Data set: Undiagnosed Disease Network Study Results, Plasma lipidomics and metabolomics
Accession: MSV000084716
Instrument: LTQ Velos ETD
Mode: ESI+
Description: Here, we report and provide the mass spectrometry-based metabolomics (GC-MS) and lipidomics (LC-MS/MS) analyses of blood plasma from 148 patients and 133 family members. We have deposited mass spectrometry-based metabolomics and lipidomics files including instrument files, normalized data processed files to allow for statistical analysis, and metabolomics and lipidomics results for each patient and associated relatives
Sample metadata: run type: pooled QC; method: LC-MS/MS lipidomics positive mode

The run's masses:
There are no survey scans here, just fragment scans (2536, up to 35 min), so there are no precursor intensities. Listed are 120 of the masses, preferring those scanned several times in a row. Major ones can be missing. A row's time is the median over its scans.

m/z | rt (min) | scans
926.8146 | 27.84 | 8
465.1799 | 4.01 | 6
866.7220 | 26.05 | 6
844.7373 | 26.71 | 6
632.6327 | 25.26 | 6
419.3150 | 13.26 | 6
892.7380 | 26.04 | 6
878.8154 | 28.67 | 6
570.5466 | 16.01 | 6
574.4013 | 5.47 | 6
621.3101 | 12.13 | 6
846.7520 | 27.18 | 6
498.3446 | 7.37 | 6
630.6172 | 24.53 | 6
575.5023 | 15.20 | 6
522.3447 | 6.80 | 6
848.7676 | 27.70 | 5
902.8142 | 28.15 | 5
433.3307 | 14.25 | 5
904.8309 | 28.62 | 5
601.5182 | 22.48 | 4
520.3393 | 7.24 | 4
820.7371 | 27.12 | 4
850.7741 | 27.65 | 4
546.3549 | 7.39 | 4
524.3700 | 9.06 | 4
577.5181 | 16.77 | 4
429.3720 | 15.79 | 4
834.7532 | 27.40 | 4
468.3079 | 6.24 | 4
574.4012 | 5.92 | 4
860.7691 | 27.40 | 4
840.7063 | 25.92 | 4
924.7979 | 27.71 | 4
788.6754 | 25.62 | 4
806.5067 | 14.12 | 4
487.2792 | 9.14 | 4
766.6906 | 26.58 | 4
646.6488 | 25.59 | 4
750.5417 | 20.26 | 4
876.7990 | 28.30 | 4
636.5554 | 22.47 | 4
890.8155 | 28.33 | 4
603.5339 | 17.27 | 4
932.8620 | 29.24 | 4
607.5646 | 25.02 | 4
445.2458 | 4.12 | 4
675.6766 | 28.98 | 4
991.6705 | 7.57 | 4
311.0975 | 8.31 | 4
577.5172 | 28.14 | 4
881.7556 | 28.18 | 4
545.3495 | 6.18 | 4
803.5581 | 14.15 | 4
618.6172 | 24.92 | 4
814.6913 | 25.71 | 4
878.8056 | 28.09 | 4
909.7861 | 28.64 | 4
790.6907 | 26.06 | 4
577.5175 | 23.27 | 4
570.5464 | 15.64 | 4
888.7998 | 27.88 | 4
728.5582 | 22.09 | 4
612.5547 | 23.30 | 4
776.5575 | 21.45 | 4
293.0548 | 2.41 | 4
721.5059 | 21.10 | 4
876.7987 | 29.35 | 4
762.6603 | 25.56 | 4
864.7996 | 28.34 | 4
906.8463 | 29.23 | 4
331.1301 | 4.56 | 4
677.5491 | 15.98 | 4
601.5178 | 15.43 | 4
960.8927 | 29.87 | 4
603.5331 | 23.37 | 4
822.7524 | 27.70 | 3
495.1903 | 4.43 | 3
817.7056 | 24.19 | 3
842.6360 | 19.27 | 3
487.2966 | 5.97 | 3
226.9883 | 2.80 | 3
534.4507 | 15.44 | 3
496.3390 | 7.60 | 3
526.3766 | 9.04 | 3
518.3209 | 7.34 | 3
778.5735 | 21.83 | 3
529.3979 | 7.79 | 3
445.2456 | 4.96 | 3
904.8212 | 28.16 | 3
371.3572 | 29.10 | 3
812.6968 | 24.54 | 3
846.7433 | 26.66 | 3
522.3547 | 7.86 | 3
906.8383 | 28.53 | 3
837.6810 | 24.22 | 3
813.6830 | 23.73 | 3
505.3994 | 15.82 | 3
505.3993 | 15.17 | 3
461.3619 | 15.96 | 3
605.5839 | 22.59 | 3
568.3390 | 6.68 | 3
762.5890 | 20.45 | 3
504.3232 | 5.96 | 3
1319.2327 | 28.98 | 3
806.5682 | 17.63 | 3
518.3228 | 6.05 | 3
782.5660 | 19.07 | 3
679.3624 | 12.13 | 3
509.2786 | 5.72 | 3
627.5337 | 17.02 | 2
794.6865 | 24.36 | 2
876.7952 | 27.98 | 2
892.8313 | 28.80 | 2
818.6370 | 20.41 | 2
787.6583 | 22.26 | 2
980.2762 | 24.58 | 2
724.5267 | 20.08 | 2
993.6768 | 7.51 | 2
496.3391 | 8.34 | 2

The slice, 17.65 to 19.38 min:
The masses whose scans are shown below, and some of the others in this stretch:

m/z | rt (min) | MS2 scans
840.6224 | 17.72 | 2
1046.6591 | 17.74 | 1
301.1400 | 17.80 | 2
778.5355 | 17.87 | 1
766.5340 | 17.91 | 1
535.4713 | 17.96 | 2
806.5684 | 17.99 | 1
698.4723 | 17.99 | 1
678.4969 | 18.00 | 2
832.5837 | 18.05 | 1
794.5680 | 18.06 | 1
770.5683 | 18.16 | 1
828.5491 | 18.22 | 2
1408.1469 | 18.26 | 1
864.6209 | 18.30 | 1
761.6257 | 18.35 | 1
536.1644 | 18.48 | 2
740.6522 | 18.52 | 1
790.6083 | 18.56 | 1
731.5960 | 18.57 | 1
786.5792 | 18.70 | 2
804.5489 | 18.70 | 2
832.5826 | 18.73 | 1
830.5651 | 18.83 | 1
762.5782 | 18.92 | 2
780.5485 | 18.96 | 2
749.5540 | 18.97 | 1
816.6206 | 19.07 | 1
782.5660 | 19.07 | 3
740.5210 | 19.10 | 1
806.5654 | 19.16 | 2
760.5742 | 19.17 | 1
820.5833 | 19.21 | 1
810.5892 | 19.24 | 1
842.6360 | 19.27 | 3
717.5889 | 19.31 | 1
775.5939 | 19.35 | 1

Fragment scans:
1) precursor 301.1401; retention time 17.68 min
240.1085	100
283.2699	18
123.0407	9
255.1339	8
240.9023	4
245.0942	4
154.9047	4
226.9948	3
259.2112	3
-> Composition C16H22NaO4+; not identified further. This ion alone may not settle the call. Much of the strong signal is not assigned to this ion.

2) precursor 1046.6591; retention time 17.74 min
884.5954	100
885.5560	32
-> Ion formula probably C54H96NO18+. Estimated probability 0.64.
Annotated peaks:
- m/z 884.5954 C44H86NO16+
- m/z 885.5560 C47H81O15+

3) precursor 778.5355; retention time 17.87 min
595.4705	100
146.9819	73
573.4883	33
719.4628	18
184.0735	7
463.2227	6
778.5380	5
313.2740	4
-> Ion formula probably C42H78NNaO8P+. Estimated probability 0.51. Likely class: Glycerophospholipids.
Annotated peaks:
- m/z 146.9819 C2H5NaO4P+
- m/z 313.2740 C19H37O3+
- m/z 463.2227 C23H37NaO6P+
- m/z 573.4883 C37H65O4+
- m/z 719.4628 C39H69NaO8P+
- m/z 778.5380 precursor

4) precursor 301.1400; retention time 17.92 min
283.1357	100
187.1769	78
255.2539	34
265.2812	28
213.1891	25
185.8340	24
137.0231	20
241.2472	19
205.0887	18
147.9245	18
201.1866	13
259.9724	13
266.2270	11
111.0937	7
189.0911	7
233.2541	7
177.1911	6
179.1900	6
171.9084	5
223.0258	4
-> Composition C16H22NaO4+; not identified further. This ion alone may not settle the call.

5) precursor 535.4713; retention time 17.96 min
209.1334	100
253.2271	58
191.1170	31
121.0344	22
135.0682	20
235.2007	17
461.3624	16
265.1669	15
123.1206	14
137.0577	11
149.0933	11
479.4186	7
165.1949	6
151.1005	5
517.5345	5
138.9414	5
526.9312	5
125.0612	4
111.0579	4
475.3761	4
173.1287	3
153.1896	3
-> Composition C34H63O4+; not identified further. This scan alone may not settle the call. Much of the strong signal is not assigned to this ion.

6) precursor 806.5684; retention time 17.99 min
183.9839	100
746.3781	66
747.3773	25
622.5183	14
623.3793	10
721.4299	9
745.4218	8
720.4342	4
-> Composition C46H81NO8P+; not identified further. This scan alone may not settle the call. Much of the strong signal is not assigned to this ion.

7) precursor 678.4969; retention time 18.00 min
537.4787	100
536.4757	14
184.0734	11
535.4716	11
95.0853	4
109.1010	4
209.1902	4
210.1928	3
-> Ion formula probably C36H71NO8P+. The selected precursor is its M+2 isotope peak. Estimated probability 0.52.

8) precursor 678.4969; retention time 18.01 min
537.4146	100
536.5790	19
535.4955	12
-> Ion formula probably C36H71NO8P+. The selected precursor is its M+2 isotope peak.

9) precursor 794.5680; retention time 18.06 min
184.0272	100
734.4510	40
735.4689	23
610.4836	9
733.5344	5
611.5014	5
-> Ion formula probably C45H81NO8P+. This scan alone may not settle the call.

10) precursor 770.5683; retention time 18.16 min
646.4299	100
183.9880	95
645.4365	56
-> Ion formula probably C43H81NO8P+. This scan alone may not settle the call.

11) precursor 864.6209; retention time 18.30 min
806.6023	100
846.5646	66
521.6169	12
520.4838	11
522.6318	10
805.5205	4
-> Ion formula probably C46H88NO13+. The selected precursor is its M+2 isotope peak.

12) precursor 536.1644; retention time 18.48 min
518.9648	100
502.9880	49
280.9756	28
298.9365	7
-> Likely siloxane background ion. This scan alone may not settle the call. Estimated probability 0.93.

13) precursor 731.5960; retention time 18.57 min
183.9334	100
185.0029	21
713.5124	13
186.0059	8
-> Ion formula probably C41H82N2O6P+. The selected precursor is its M+2 isotope peak.

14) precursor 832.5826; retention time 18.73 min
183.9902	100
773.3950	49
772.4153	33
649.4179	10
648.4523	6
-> Ion formula probably C48H83NO8P+. This scan alone may not settle the call.

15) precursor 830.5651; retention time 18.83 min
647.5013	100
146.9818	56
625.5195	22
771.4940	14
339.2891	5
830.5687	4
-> Likely formula C46H82NO8P ([M+Na]+, ion C46H82NNaO8P+). Estimated probability 0.78.
Annotated peaks:
- m/z 146.9818 C2H5NaO4P+
- m/z 339.2891 C21H39O3+
- m/z 625.5195 C41H69O4+
- m/z 771.4940 C43H73NaO8P+
- m/z 830.5687 precursor

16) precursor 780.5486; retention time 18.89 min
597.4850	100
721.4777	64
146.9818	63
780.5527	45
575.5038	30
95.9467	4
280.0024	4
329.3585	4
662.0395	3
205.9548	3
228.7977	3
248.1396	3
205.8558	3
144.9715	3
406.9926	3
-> Likely formula C42H80NO8P ([M+Na]+, ion C42H80NNaO8P+). Estimated probability 0.82.
Annotated peaks:
- m/z 146.9818 C2H5NaO4P+
- m/z 575.5038 C37H67O4+
- m/z 721.4777 C39H71NaO8P+
- m/z 780.5527 precursor

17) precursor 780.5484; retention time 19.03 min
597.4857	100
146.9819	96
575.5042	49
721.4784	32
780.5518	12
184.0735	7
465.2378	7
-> Likely formula C42H80NO8P ([M+Na]+, ion C42H80NNaO8P+). Estimated probability 0.83. Likely class: Glycerophospholipids.
Annotated peaks:
- m/z 146.9819 C2H5NaO4P+
- m/z 465.2378 C23H39NaO6P+
- m/z 575.5042 C37H67O4+
- m/z 721.4784 C39H71NaO8P+
- m/z 780.5518 precursor

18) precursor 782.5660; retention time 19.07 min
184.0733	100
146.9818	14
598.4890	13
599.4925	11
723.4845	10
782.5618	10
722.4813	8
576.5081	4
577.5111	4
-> Composition C42H82NNaO8P+; not identified further. Estimated probability 0.97.
Annotated peaks:
- m/z 146.9818 C2H5NaO4P+
- m/z 782.5618 precursor

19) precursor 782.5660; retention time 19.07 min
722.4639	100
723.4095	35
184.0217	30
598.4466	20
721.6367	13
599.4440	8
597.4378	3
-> Composition C44H81NO8P+; not identified further. This scan alone may not settle the call. Much of the strong signal is not assigned to this ion.

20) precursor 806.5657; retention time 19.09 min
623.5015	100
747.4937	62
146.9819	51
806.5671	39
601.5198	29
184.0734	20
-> Likely the lipid PC 36:3 (C44H82NO8P, [M+Na]+). Estimated probability 0.84.
Annotated peaks:
- m/z 146.9819 C2H5NaO4P+
- m/z 601.5198 C39H69O4+
- m/z 747.4937 C41H73NaO8P+
- m/z 806.5671 precursor

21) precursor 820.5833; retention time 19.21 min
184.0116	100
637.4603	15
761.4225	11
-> Ion formula probably C47H83NO8P+.

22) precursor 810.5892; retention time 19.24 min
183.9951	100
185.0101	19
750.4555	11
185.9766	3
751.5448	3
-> Ion formula probably C46H83NO8P+. The selected precursor is its M+2 isotope peak. Estimated probability 0.68.

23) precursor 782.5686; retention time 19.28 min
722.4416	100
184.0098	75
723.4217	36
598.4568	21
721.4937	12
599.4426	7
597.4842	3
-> Ion formula probably C44H81NO8P+. Much of the strong signal is not assigned to this ion.

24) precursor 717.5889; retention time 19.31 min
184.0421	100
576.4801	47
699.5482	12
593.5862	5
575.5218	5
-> Ion formula probably C40H82N2O6P+. This scan alone may not settle the call.

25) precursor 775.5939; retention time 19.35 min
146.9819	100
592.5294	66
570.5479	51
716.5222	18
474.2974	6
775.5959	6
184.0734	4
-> Ion formula probably C42H84N2O8P+. This scan alone may not settle the call. Estimated probability 0.80.
Annotated peaks:
- m/z 184.0734 C5H15NO4P+
- m/z 474.2974 C24H45NO6P+
- m/z 592.5294 C37H70NO4+
- m/z 716.5222 C39H75NO8P+
- m/z 775.5959 precursor

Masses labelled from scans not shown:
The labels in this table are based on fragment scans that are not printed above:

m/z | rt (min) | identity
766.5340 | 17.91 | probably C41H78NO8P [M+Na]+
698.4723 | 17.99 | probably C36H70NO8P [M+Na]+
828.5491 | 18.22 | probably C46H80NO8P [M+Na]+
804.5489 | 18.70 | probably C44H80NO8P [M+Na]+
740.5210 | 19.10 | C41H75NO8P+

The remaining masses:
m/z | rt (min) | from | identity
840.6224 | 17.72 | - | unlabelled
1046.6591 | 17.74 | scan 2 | tentatively C54H96NO18+
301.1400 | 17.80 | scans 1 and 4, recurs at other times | probably C16H22NaO4+ (the spectrum may be mixed) (perhaps background, or a peak's tail)
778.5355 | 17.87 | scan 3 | tentatively C42H78NNaO8P+
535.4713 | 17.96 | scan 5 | probably C34H63O4+ (the spectrum may be mixed)
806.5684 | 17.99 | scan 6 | probably C46H81NO8P+ (the spectrum may be mixed)
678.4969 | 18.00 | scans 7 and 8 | perhaps an isotope peak of C36H71NO8P+
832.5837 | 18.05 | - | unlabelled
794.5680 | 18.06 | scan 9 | tentatively C45H81NO8P+
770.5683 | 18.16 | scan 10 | tentatively C43H81NO8P+
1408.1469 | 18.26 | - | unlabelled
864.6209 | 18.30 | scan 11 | perhaps an isotope peak of C46H88NO13+
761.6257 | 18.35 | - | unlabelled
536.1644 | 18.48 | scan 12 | probably a siloxane background ion
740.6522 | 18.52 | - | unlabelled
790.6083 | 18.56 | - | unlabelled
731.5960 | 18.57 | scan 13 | perhaps an isotope peak of C41H82N2O6P+
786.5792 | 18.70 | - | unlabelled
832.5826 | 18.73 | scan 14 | tentatively C48H83NO8P+
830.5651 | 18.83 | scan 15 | probably C46H82NO8P [M+Na]+
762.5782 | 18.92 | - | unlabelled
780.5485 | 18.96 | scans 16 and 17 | probably C42H80NO8P [M+Na]+
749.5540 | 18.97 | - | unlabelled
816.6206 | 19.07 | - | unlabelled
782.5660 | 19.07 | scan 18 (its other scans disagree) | C42H82NNaO8P+
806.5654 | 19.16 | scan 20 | likely PC 36:3, C44H82NO8P [M+Na]+
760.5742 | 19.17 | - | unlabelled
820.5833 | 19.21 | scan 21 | tentatively C47H83NO8P+
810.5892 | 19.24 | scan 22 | perhaps an isotope peak of C46H83NO8P+
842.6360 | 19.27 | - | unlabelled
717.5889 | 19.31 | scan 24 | tentatively C40H82N2O6P+
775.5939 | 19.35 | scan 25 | tentatively C42H84N2O8P+